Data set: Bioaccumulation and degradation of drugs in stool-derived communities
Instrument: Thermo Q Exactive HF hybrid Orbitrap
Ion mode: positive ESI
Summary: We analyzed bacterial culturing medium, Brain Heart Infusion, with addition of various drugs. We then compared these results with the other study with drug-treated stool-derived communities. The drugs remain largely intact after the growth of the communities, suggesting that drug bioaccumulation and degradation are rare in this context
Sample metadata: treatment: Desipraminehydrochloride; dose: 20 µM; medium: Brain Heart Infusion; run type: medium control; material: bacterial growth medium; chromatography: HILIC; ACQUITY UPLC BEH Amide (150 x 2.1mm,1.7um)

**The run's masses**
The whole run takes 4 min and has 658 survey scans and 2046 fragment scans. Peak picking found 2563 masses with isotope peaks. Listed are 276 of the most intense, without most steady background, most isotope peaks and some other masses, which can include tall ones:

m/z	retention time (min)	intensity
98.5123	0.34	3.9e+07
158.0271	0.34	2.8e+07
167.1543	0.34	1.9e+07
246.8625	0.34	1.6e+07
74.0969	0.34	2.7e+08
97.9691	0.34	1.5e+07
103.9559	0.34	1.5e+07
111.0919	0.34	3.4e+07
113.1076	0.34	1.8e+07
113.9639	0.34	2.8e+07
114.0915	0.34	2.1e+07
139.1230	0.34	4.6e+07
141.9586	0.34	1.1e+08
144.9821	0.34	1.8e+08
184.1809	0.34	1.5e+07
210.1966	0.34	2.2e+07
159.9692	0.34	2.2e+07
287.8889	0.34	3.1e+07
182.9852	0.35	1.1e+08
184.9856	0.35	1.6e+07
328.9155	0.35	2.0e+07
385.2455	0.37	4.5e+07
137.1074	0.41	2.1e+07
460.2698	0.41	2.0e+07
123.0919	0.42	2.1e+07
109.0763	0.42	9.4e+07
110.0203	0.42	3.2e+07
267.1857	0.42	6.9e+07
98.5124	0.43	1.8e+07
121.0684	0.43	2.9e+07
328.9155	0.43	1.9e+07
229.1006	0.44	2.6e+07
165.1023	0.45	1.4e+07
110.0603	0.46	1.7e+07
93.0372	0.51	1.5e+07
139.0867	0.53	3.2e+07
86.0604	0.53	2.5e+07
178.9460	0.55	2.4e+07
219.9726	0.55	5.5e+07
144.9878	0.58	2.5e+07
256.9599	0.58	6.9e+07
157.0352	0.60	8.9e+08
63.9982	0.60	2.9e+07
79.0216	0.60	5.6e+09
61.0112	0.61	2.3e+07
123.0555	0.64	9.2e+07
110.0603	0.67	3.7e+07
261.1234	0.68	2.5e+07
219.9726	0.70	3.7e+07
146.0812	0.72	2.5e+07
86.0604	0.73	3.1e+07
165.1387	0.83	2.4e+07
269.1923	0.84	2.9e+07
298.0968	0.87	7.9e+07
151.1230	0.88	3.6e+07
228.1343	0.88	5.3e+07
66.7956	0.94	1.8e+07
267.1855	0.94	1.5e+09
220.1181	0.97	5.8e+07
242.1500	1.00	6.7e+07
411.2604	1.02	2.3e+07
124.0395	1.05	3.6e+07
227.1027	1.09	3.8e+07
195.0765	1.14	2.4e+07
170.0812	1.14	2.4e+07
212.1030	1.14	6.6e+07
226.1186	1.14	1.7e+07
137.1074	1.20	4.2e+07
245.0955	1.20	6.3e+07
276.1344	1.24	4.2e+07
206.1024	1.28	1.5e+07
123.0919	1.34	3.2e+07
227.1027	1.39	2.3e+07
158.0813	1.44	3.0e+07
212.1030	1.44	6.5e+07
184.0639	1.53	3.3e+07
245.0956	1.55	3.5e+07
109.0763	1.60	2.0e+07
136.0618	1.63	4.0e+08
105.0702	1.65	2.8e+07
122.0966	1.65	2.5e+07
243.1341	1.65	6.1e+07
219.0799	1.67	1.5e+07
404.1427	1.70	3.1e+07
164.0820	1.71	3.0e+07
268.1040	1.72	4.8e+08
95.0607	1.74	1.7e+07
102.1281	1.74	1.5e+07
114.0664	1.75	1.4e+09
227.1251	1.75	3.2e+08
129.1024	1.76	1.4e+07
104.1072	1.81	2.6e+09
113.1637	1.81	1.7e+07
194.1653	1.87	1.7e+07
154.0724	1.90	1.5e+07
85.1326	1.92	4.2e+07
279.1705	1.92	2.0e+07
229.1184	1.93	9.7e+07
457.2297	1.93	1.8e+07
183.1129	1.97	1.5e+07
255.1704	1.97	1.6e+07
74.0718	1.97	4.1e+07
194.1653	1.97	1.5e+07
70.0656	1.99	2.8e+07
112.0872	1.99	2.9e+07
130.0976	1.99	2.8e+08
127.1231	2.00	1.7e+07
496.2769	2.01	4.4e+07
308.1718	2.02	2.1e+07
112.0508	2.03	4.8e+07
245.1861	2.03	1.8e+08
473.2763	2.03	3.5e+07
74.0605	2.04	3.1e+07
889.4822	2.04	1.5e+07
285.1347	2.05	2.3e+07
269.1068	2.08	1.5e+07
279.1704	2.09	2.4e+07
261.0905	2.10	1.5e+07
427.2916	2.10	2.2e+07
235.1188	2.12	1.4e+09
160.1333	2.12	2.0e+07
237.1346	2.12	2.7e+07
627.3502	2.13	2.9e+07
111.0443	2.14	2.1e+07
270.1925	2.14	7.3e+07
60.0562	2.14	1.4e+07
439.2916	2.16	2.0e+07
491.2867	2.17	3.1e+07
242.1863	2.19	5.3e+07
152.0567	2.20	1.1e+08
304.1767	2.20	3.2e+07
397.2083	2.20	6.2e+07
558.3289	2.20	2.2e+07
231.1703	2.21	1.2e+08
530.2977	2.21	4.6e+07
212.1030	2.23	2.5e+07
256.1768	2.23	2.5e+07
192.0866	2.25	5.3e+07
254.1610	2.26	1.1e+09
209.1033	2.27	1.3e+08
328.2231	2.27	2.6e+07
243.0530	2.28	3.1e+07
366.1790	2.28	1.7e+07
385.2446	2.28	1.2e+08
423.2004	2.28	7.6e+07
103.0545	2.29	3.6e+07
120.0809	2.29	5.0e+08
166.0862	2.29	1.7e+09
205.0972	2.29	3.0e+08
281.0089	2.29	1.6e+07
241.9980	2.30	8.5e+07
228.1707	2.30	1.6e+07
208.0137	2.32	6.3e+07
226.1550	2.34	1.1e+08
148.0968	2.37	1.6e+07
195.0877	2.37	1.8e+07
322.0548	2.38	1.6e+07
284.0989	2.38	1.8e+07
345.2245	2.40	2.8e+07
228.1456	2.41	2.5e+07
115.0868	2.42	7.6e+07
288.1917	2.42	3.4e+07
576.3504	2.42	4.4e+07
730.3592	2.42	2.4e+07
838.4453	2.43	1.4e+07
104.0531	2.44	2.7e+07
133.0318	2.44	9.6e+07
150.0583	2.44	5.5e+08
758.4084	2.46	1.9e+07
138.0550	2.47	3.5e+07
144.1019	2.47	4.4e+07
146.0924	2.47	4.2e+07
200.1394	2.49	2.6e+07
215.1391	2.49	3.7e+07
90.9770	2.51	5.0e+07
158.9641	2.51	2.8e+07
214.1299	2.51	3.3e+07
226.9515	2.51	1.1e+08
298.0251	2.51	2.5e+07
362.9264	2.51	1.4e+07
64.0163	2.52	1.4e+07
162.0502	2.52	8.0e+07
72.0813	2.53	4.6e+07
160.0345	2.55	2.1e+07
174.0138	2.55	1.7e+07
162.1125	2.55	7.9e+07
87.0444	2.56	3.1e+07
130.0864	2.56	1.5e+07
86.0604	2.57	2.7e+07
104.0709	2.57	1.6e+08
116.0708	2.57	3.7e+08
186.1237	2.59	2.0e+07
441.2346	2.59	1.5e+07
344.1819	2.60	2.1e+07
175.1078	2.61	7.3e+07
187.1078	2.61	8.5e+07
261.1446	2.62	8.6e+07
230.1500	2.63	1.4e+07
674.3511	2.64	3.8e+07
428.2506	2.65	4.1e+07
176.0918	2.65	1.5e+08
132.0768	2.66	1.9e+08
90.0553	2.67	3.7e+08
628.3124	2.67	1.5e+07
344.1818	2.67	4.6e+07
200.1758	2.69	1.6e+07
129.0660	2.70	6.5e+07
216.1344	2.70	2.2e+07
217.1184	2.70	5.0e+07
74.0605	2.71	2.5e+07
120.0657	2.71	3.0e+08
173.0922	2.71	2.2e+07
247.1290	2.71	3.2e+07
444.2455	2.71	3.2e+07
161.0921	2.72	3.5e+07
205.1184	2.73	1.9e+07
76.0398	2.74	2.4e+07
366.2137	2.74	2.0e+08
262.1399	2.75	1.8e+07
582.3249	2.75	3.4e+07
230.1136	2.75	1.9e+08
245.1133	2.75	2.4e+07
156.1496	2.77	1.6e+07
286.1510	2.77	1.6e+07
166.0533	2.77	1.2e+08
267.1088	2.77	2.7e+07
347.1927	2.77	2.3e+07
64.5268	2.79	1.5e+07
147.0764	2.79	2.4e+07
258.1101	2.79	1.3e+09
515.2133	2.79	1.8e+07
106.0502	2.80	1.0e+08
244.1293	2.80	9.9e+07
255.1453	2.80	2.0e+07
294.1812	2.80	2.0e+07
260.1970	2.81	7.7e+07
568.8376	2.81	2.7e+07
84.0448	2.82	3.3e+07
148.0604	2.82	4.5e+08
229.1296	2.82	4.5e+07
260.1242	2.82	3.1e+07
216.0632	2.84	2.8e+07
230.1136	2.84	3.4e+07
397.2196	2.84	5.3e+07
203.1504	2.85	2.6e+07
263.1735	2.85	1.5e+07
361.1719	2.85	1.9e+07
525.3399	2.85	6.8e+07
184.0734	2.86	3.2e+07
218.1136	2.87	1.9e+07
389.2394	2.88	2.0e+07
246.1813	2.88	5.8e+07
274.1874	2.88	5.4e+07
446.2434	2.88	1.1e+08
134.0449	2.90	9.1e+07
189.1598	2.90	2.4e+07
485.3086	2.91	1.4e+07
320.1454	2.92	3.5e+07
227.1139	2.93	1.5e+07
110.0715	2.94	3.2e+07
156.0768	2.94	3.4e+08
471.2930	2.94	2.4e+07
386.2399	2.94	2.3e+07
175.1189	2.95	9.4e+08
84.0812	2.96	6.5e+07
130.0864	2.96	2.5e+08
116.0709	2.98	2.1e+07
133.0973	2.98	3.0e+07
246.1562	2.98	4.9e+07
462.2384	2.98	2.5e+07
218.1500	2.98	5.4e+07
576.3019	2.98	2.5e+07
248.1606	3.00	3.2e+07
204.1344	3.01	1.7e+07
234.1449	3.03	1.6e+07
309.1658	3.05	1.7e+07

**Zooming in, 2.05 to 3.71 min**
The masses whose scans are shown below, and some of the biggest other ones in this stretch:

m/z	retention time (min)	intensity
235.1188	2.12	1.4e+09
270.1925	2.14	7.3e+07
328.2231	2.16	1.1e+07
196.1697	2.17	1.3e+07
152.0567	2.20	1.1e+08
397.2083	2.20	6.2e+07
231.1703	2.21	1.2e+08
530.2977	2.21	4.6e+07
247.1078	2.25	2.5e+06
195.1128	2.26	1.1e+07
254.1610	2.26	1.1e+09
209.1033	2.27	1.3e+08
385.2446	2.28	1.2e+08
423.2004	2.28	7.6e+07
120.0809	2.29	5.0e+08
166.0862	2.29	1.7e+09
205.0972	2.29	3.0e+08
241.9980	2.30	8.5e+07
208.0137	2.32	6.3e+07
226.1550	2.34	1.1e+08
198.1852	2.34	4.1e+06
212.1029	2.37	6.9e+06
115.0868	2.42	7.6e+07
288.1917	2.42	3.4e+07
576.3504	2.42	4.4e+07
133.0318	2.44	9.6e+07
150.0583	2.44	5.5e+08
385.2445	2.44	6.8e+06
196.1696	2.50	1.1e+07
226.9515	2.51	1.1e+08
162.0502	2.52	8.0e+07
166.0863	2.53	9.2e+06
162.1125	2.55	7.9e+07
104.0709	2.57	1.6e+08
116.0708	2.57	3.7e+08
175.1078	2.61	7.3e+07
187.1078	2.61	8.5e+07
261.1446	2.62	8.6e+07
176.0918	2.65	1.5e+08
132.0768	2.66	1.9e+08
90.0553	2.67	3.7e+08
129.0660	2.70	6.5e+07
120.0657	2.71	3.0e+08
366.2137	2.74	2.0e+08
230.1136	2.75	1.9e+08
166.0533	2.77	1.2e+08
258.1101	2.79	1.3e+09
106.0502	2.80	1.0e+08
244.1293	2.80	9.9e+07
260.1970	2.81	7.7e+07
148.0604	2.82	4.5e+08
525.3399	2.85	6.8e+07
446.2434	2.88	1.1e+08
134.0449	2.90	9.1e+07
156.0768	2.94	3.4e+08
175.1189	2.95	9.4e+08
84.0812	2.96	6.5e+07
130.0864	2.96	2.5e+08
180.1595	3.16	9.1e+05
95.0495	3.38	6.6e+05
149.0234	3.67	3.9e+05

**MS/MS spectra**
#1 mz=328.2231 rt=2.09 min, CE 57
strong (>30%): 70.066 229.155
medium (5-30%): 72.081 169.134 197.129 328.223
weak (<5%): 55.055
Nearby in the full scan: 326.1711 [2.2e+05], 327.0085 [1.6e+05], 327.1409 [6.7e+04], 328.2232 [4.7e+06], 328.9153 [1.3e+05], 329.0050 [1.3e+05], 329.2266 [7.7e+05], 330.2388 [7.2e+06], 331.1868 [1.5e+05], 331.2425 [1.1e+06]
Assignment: Tentatively Diprotin B, CC(C)CC(NC(=O)C1CCCN1C(=O)C(N)C(C)C)C(=O)O or a related isomer (C16H29N3O4, [M+H]+). (p = 0.52).
Structure candidates for C16H29N3O4 [M+H]+, most likely first:
Diprotin B, CC(C)CC(NC(=O)C1CCCN1C(=O)C(N)C(C)C)C(=O)O: 30%
CCC(C)C(NC(=O)C1CCCN1C(=O)C(N)C(C)C)C(=O)O: 11%
other: 59%

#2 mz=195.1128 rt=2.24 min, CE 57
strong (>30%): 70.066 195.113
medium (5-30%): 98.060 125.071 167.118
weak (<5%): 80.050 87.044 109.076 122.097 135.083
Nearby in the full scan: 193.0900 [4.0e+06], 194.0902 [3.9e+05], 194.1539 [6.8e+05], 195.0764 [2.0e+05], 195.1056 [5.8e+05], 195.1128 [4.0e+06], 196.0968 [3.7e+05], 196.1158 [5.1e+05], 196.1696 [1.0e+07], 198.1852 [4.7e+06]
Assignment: The ion is C10H15N2O2+. (p = 1.00).
Structure candidates for C10H14N2O2 [M+H]+, most likely first:
O=C1C2CCCN2C(=O)C2CCCN12: 46%
C=CCC1NC(=O)C2CCCN2C1=O: 9%
3,6-bis(prop-2-enyl)piperazine-2,5-dione, C=CCC1NC(=O)C(CC=C)NC1=O: 3%
other: 42%

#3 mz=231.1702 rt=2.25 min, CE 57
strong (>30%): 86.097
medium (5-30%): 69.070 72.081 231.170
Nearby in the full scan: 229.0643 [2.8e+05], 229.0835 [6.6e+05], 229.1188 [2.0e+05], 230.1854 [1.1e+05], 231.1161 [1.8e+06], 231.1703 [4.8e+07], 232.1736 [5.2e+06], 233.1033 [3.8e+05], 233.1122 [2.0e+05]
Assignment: The ion is C11H23N2O3+. (p = 1.00) Class: Carboxylic acids and derivatives.

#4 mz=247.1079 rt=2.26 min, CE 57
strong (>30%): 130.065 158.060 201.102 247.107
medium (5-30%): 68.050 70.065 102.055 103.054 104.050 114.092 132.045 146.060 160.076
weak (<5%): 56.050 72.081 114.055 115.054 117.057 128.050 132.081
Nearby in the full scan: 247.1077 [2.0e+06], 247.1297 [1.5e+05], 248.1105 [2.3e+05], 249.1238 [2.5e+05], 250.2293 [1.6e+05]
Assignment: C13H15N2O3+; most likely C13H14N2O3 as [M+H]+. No structure assigned. (p = 0.95).
Structure candidates for C13H14N2O3 [M+H]+, most likely first:
CC1NC(C(=O)O)CC12C(=O)Nc1ccccc12 (in silico): 10%
CC1NC(C)C2(OC1=O)C(=O)Nc1ccccc12 (in silico): 3%
other: 87%

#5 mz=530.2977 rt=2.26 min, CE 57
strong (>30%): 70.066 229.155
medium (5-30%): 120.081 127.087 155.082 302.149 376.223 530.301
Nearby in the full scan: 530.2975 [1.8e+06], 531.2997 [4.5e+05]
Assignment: C27H40N5O6+; most likely C27H39N5O6 as [M+H]+. No structure assigned. (p = 0.96). Class: Polypeptides.
Structure candidates for C27H39N5O6 [M+H]+, most likely first:
CCC(C)C(NC(=O)C1CCCN1C(=O)C(Cc1ccccc1)NC(=O)C1CCCN1C(=O)CN)C(=O)O: 49%
CC(C)CC(NC(=O)C1CCCN1C(=O)C(Cc1ccccc1)NC(=O)C1CCCN1C(=O)CN)C(=O)O: 21%
other: 30%

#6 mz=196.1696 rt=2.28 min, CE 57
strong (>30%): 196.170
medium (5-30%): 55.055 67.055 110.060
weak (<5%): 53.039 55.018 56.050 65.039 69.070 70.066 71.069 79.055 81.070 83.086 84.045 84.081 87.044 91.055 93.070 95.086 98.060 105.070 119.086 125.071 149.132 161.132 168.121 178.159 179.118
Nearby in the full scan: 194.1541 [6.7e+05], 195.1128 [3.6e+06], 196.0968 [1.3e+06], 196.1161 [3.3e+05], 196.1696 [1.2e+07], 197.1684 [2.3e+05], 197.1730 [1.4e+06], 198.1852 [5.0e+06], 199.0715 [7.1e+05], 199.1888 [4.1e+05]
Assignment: The ion is C12H22NO+. (p = 0.99)

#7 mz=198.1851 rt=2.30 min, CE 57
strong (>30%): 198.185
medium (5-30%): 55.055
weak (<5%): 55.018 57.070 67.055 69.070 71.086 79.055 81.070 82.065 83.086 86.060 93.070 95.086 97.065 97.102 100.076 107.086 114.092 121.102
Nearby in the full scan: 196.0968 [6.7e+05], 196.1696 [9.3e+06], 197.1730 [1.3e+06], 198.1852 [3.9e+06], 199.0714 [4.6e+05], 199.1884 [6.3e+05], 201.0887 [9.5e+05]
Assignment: Level 2: Azacyclotridecan-2-one | C12H23NO | [M+H]+ | O=C1CCCCCCCCCCCN1 Alternative with the same formula: N-Octyl-2-pyrrolidone (CCCCCCCCN1CCCC1=O).

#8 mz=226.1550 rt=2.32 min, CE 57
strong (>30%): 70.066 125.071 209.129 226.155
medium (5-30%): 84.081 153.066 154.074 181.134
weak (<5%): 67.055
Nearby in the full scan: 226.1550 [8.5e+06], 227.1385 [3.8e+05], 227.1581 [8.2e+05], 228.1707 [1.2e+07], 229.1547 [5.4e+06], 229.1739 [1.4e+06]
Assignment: C11H20N3O2+; most likely C11H19N3O2 as [M+H]+. No structure assigned. (p = 0.83)

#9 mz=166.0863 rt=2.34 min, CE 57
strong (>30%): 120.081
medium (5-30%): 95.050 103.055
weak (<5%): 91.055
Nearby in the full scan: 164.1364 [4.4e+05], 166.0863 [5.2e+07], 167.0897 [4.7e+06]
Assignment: Level 2: Phenylalanine | C9H11NO2 | [M+H]+ | NC(Cc1ccccc1)C(=O)O

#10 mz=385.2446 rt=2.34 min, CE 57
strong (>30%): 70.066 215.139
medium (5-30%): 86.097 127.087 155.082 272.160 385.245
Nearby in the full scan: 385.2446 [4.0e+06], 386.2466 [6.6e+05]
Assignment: C18H33N4O5+; most likely C18H32N4O5 as [M+H]+. No structure assigned. (p = 0.96)

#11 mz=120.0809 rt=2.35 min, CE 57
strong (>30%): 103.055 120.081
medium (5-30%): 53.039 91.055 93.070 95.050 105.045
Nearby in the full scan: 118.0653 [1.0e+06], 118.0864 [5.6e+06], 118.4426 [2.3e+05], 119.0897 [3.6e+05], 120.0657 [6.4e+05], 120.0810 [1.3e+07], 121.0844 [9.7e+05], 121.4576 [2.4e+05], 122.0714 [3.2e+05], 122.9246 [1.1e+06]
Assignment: Elutes with scan 9, whose fragments include this mass, so it may be a piece broken off in the ion source. Without that clue: The ion is C8H10N+. Possibly formed in the source. (p = 1.00)

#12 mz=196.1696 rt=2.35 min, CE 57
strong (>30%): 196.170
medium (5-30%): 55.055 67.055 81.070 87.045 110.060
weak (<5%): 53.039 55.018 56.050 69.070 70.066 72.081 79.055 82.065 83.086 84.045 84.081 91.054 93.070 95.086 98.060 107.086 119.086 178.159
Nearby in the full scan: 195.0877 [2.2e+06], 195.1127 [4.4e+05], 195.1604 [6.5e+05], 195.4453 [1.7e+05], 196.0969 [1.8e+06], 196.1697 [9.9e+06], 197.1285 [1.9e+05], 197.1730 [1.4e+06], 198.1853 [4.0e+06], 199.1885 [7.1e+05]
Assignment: The ion is C12H22NO+. (p = 1.00)

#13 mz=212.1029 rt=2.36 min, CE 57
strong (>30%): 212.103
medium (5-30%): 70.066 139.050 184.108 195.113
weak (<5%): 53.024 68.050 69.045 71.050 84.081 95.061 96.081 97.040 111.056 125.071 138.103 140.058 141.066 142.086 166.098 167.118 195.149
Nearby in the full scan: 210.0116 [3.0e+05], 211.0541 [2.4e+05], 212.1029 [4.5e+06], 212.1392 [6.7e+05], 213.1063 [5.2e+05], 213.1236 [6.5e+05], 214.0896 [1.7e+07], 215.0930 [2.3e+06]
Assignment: The ion is C9H14N3O3+. (p = 0.98)

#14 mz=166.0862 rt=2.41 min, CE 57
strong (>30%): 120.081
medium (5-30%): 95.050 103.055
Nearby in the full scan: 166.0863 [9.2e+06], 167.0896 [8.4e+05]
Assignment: [M+H]+, C9H11NO2, NC(Cc1ccccc1)C(=O)O, Phenylalanine [level 2]

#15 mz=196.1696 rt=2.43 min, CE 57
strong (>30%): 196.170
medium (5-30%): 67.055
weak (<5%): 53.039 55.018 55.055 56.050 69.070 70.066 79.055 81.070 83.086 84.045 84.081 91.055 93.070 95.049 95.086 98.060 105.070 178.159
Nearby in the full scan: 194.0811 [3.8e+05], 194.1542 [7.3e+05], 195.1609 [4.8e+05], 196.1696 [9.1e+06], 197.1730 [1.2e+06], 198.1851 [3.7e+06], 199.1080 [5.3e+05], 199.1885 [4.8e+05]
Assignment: The ion is C12H22NO+. (p = 1.00)

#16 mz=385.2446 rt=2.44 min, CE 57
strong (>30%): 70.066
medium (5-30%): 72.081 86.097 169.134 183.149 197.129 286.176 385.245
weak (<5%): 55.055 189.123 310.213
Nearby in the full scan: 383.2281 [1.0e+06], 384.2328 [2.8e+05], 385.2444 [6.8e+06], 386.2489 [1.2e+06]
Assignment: C18H33N4O5+; most likely C18H32N4O5 as [M+H]+. No structure assigned. (p = 0.99).
Structure candidates for C18H32N4O5 [M+H]+, most likely first:
CC(C)CC(NC(=O)C1CCCN1C(=O)C(N)C(C)C)C(=O)NCC(=O)O (in silico): 14%
CCC(C)C(NC(=O)C1CCCN1C(=O)C(N)C(C)C)C(=O)NCC(=O)O (in silico): 5%
other: 81%

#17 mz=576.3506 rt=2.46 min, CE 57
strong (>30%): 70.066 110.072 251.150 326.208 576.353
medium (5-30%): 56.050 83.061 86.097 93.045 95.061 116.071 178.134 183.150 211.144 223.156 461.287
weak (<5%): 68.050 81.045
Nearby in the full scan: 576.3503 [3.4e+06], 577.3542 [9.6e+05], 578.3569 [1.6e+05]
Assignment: C28H46N7O6+; most likely C28H45N7O6 as [M+H]+. No structure assigned. (p = 0.97) Class: Polypeptides.

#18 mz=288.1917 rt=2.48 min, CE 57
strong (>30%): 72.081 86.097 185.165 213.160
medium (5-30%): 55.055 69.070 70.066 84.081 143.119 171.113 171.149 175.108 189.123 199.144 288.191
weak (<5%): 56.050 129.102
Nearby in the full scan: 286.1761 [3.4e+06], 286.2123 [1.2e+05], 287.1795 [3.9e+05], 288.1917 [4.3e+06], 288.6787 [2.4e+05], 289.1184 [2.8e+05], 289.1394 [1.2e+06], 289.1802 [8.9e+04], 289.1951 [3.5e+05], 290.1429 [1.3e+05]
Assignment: C13H26N3O4+; most likely C13H25N3O4 as [M+H]+. No structure assigned. (p = 0.98).
Structure candidates for C13H25N3O4 [M+H]+, most likely first:
Ile-Val-Gly, CCC(C)C(N)C(=O)NC(C(=O)NCC(=O)O)C(C)C: 43%
Val-Ile-Gly, CCC(C)C(NC(=O)C(N)C(C)C)C(=O)NCC(=O)O: 4%
other: 53%

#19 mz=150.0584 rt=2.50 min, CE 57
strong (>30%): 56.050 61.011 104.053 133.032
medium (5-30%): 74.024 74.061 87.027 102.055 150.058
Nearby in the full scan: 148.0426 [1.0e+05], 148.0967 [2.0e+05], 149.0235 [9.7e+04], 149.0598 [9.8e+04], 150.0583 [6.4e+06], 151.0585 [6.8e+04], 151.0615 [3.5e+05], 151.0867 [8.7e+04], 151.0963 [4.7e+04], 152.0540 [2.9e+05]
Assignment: Neutral formula C5H11NO2S ([M+H]+); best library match Methionine, SMILES C(CC(N)C(=O)O)SC.

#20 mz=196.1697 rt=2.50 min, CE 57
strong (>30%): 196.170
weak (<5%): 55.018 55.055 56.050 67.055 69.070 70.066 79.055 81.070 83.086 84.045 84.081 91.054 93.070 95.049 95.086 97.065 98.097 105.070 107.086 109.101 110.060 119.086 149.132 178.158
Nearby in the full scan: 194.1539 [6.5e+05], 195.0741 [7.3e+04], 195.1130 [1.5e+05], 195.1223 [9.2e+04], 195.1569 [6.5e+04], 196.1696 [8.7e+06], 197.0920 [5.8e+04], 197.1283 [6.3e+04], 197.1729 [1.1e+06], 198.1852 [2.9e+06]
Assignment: C12H22NO+; most likely C12H21NO as [M+H]+. No structure assigned. (p = 0.74).
Structure candidates for C12H21NO [M+H]+, most likely first:
5-[(E)-oct-1-enyl]pyrrolidin-2-one, CCCCCCC=CC1CCC(=O)N1: 16%
other: 84%

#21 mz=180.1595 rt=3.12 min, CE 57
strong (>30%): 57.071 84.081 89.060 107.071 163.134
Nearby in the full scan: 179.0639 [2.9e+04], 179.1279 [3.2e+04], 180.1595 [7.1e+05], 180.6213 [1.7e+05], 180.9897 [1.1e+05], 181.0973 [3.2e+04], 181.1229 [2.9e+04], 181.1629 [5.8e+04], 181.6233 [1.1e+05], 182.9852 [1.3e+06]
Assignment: The ion is C8H22NO3+. (p = 1.00)

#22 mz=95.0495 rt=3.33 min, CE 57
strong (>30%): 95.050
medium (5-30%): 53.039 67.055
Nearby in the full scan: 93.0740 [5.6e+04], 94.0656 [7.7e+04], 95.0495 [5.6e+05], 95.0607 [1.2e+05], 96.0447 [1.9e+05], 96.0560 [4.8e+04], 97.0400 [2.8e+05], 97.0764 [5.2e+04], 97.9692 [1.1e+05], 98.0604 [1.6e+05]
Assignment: The ion is C6H7O+. Possibly formed in the source. (p = 1.00)

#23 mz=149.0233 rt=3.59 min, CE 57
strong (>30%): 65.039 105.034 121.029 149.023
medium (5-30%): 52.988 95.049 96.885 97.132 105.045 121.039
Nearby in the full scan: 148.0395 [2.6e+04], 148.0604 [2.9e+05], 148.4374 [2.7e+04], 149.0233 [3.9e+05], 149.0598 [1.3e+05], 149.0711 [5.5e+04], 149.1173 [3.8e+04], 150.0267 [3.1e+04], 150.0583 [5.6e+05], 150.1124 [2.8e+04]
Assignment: The ion is C8H5O3+. Possibly formed in the source. (p = 0.99)

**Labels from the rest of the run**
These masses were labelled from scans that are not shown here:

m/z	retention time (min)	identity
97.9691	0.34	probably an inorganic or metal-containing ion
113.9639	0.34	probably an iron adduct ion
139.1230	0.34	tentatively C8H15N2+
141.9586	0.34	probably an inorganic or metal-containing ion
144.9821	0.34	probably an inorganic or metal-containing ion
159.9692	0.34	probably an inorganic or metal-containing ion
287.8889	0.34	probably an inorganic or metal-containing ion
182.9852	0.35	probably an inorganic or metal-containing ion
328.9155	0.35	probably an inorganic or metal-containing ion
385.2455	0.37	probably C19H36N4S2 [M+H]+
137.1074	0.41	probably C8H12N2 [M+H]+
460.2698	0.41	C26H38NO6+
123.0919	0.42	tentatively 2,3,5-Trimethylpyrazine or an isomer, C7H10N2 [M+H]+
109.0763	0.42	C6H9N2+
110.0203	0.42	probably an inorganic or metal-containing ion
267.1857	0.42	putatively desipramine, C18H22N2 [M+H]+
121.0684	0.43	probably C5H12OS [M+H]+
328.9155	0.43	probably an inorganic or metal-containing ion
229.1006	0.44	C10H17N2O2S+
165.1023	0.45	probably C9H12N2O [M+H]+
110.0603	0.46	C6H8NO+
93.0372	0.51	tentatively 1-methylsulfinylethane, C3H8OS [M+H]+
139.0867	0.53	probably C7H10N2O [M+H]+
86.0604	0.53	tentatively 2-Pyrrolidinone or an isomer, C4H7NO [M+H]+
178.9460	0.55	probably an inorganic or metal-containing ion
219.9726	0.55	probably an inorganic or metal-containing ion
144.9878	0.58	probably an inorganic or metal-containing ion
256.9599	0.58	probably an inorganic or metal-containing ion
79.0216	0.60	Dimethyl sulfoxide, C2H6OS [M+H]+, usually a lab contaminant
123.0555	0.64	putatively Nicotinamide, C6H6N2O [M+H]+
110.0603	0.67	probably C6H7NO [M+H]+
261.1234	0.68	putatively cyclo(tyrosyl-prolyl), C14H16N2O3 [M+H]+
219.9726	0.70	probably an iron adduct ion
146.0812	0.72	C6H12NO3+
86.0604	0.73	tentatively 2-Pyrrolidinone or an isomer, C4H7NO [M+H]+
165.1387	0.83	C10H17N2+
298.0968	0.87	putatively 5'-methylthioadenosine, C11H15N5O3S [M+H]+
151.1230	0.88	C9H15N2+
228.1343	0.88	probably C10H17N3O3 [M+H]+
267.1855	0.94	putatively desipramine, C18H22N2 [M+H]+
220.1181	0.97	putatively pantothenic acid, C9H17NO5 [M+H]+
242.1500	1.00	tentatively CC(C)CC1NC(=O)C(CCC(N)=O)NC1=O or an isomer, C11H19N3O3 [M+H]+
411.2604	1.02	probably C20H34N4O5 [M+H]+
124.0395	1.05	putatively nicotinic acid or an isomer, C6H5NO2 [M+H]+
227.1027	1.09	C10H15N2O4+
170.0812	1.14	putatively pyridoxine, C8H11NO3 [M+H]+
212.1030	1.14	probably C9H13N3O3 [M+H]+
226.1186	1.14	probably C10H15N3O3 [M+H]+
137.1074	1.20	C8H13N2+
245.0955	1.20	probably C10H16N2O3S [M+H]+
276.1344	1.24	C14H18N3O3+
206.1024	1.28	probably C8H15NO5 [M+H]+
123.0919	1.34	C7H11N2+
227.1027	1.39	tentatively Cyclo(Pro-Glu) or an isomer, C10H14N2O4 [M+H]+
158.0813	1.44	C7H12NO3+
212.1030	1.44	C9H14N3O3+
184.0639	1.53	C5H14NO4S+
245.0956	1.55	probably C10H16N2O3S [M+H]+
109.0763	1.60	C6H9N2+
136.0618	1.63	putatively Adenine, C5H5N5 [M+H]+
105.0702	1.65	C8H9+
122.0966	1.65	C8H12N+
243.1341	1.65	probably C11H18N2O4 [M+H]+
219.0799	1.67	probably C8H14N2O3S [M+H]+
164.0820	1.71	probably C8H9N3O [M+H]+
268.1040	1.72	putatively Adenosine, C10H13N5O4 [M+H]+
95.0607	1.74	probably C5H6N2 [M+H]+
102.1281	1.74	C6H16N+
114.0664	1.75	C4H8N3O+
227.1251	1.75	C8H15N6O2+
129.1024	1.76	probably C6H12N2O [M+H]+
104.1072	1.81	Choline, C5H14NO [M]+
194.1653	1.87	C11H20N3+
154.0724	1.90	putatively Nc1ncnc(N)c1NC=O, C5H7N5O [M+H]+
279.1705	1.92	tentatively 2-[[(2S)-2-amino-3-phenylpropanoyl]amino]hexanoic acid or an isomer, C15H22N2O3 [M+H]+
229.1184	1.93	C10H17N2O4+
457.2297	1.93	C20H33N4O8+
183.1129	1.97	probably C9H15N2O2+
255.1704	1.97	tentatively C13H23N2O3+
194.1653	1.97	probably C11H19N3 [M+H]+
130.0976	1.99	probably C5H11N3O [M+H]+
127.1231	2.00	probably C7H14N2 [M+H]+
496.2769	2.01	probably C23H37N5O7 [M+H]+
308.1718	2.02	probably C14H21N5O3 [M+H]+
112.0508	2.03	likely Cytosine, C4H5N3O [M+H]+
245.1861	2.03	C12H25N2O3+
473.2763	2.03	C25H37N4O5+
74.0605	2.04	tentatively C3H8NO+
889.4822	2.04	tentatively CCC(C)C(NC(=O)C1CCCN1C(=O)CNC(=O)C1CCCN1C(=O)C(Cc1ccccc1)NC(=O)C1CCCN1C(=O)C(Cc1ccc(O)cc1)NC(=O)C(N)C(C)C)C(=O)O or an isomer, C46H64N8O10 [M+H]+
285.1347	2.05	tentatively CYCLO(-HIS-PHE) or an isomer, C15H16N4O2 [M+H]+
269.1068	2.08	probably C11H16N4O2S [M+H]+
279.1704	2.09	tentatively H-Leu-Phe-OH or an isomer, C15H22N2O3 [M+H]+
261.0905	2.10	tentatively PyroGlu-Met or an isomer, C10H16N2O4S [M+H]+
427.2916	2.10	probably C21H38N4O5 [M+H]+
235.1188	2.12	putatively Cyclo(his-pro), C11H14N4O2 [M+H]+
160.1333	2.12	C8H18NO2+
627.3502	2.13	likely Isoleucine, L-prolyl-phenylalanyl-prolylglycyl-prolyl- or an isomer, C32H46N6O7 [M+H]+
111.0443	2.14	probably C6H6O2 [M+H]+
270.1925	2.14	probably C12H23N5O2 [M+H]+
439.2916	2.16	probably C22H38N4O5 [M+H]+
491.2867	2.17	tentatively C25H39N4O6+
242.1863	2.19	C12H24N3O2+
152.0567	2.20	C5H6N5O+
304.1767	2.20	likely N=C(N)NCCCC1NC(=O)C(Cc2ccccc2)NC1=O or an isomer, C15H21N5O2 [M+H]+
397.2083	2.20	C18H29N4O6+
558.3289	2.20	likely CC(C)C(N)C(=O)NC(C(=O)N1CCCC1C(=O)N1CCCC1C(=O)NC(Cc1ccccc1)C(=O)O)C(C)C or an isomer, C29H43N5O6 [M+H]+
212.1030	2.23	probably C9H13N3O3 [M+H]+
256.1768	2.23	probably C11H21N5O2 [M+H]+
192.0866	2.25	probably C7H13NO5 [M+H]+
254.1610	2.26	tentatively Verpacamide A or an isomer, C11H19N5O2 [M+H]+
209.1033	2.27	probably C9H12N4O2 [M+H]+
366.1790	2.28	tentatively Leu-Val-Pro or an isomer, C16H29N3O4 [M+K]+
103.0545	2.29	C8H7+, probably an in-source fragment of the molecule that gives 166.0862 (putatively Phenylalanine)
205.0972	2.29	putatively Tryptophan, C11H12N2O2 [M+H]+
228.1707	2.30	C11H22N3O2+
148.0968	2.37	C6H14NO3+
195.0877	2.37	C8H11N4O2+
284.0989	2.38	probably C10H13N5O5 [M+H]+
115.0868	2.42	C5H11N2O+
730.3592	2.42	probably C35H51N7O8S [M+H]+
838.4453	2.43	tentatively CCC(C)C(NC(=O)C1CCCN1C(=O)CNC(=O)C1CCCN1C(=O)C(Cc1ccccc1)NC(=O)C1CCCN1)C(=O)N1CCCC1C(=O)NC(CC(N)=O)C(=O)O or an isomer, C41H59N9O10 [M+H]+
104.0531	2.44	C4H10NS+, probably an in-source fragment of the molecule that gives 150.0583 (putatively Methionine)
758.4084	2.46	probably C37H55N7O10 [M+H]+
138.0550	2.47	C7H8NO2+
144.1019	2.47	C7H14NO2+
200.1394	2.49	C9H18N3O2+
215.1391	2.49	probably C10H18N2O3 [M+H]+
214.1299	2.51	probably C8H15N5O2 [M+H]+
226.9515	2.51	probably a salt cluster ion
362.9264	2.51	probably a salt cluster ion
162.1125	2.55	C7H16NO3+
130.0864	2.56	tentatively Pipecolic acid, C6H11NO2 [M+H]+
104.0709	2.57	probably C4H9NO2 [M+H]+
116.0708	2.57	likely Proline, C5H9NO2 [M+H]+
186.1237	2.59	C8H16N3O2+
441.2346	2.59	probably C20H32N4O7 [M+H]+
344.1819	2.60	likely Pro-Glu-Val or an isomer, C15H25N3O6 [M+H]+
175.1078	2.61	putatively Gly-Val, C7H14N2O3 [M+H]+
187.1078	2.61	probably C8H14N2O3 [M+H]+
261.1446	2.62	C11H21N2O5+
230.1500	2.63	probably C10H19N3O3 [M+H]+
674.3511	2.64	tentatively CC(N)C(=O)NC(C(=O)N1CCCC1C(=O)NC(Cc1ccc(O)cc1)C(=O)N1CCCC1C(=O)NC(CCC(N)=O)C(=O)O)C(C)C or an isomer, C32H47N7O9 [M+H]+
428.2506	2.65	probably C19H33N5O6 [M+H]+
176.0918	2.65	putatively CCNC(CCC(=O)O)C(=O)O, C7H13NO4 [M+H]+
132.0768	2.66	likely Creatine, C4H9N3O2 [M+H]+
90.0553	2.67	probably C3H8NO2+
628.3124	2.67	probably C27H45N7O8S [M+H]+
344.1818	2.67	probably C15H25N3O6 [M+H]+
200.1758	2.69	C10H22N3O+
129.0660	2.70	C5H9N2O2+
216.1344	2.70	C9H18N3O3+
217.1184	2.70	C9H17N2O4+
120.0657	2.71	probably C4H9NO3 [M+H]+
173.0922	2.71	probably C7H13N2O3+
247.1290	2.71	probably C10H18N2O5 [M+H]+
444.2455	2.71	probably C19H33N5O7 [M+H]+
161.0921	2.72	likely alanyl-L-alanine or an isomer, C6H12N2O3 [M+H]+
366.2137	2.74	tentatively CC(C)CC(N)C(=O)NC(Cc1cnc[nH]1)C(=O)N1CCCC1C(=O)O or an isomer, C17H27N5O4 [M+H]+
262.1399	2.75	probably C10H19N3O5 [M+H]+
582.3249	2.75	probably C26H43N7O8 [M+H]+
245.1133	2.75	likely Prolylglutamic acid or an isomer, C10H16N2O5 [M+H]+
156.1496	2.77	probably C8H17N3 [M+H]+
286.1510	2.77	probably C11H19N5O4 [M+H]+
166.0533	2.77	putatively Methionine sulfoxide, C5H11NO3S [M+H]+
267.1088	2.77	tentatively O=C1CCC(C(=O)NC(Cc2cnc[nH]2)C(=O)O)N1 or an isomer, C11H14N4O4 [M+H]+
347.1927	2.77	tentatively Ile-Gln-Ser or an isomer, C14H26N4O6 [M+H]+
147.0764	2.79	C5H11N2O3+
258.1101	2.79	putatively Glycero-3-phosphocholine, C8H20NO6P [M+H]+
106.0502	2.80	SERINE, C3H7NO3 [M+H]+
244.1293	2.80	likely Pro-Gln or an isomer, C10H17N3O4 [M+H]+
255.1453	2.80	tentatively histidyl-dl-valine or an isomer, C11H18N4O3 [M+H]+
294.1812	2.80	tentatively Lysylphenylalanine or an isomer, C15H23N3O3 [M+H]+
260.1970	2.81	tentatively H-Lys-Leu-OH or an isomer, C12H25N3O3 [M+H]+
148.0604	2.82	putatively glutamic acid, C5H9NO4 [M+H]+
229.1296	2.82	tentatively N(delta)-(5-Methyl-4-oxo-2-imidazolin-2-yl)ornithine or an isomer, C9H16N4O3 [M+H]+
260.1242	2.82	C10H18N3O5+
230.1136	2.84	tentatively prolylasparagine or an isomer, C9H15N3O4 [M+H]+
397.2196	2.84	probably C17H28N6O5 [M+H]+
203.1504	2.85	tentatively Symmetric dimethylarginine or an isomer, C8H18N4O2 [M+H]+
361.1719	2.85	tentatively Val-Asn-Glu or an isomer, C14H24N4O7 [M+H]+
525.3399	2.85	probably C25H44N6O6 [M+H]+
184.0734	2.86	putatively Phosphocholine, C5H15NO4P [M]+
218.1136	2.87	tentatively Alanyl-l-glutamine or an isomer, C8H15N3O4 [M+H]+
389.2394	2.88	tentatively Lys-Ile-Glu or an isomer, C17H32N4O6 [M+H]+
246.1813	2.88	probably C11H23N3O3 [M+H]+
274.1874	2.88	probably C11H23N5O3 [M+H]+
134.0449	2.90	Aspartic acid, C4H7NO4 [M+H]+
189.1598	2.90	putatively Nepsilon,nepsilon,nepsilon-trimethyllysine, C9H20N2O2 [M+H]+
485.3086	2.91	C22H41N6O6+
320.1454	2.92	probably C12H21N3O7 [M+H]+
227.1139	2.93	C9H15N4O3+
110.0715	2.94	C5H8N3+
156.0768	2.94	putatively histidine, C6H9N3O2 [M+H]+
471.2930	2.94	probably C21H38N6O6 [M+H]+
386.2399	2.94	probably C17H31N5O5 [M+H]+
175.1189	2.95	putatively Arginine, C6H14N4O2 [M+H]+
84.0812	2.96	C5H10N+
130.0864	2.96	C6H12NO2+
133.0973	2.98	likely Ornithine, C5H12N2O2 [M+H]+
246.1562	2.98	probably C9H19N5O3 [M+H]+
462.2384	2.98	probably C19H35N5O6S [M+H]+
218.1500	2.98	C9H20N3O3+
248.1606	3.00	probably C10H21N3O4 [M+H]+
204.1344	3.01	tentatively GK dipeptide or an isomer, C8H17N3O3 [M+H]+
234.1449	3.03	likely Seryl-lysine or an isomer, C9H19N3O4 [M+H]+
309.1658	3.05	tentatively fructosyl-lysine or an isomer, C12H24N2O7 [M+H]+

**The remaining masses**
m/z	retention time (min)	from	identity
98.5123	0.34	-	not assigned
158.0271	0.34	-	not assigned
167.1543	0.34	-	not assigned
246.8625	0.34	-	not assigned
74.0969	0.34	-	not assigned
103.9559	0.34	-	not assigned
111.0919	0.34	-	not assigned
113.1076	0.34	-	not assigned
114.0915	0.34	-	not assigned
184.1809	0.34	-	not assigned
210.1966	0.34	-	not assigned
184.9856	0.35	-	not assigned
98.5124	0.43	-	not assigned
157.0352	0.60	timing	probably [2M+H]+ of the molecule that gives 79.0216 (Dimethyl sulfoxide), usually a lab contaminant
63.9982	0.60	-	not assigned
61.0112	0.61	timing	probably [M+H-H2O]+ of the molecule that gives 79.0216 (Dimethyl sulfoxide), usually a lab contaminant
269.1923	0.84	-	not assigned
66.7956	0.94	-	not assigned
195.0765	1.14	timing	probably [M+H-NH3]+ of the molecule that gives 212.1030 (C9H13N3O3)
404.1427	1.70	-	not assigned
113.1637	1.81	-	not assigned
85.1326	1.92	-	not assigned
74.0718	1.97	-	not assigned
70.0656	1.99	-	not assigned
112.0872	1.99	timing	probably [M+H-H2O]+ of the molecule that gives 130.0976 (C5H11N3O)
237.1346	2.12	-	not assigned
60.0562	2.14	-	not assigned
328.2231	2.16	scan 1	tentatively Diprotin B or an isomer, C16H29N3O4 [M+H]+
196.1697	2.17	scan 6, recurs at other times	C12H22NO+ (perhaps background, or a peak's tail)
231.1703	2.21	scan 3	C11H23N2O3+
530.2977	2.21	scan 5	probably C27H39N5O6 [M+H]+
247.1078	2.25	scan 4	probably C13H14N2O3 [M+H]+
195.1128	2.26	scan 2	C10H15N2O2+
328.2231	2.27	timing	probably [M+H]+ of the molecule that gives 366.1790 (tentatively Leu-Val-Pro or an isomer)
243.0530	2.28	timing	probably [M+K]+ of the molecule that gives 205.0972 (putatively Tryptophan)
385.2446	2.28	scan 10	probably C18H32N4O5 [M+H]+
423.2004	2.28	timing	probably [M+K]+ of the molecule that gives 385.2446 (C18H32N4O5)
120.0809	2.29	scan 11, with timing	C8H10N+, probably an in-source fragment of the molecule that gives 166.0862 (putatively Phenylalanine)
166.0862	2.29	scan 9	putatively Phenylalanine, C9H11NO2 [M+H]+
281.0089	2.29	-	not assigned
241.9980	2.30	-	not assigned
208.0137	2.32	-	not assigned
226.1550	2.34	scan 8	probably C11H19N3O2 [M+H]+
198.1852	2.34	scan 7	putatively Azacyclotridecan-2-one or an isomer, C12H23NO [M+H]+, usually a lab contaminant
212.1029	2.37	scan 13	C9H14N3O3+
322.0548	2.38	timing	probably [M+K]+ of the molecule that gives 284.0989 (C10H13N5O5)
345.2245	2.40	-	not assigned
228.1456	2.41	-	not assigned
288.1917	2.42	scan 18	probably C13H25N3O4 [M+H]+
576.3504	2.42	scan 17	probably C28H45N7O6 [M+H]+
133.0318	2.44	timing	probably [M+H-NH3]+ of the molecule that gives 150.0583 (putatively Methionine)
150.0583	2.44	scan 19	putatively Methionine, C5H11NO2S [M+H]+
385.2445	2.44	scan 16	probably C18H32N4O5 [M+H]+
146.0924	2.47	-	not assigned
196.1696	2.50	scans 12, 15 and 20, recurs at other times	probably C12H21NO [M+H]+ (perhaps background, or a peak's tail)
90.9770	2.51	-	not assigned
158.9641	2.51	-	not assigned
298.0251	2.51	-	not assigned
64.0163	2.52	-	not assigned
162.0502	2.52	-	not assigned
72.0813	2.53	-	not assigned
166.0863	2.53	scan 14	putatively Phenylalanine, C9H11NO2 [M+H]+
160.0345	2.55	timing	probably [M+2Na-H]+ of the molecule that gives 116.0708 (likely Proline)
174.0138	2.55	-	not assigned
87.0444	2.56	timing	probably [M+H-NH3]+ of the molecule that gives 104.0709 (C4H9NO2)
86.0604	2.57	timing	probably [M+H-H2O]+ of the molecule that gives 104.0709 (C4H9NO2)
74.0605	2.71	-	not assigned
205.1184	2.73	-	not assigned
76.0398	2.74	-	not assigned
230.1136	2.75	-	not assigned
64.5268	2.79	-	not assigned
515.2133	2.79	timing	probably [2M+H]+ of the molecule that gives 258.1101 (putatively Glycero-3-phosphocholine)
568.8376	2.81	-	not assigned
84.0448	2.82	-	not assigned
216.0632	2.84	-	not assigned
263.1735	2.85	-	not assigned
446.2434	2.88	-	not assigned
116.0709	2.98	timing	probably [M+H-NH3]+ of the molecule that gives 133.0973 (likely Ornithine)
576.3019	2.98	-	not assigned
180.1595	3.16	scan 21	C8H22NO3+
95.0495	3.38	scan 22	C6H7O+
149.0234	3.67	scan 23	C8H5O3+

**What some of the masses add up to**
- At 0.60 min, 3 masses probably come from one molecule, Dimethyl sulfoxide (C2H6OS), usually a lab contaminant: 79.0216 [M+H]+, 61.0112 [M+H-H2O]+ and 157.0352 [2M+H]+.
- At 1.14 min, 2 masses probably come from one molecule, C9H13N3O3: 212.1030 [M+H]+ and 195.0765 [M+H-NH3]+.
- At 1.99 min, 2 masses probably come from one molecule, C5H11N3O: 130.0976 [M+H]+ and 112.0872 [M+H-H2O]+.
- At 2.28 min, 2 masses probably come from one molecule, tentatively Leu-Val-Pro or an isomer (C16H29N3O4): 366.1790 [M+K]+ and 328.2231 [M+H]+.
- At 2.28 min, 2 masses probably come from one molecule, C18H32N4O5: 385.2446 [M+H]+ and 423.2004 [M+K]+.
- At 2.29 min, 3 masses probably come from one molecule, putatively Phenylalanine (C9H11NO2): 166.0862 [M+H]+, 103.0545 fragment and 120.0809 fragment.
- At 2.29 min, 2 masses probably come from one molecule, putatively Tryptophan (C11H12N2O2): 205.0972 [M+H]+ and 243.0530 [M+K]+.
- At 2.38 min, 2 masses probably come from one molecule, C10H13N5O5: 284.0989 [M+H]+ and 322.0548 [M+K]+.
- At 2.44 min, 3 masses probably come from one molecule, putatively Methionine (C5H11NO2S): 150.0583 [M+H]+, 133.0318 [M+H-NH3]+ and 104.0531 fragment.
- At 2.57 min, 2 masses probably come from one molecule, likely Proline (C5H9NO2): 116.0708 [M+H]+ and 160.0345 [M+2Na-H]+.
- At 2.57 min, 3 masses probably come from one molecule, C4H9NO2: 104.0709 [M+H]+, 86.0604 [M+H-H2O]+ and 87.0444 [M+H-NH3]+.
- At 2.79 min, 2 masses probably come from one molecule, putatively Glycero-3-phosphocholine (C8H20NO6P): 258.1101 [M+H]+ and 515.2133 [2M+H]+.
- At 2.98 min, 2 masses probably come from one molecule, likely Ornithine (C5H12N2O2): 133.0973 [M+H]+ and 116.0709 [M+H-NH3]+.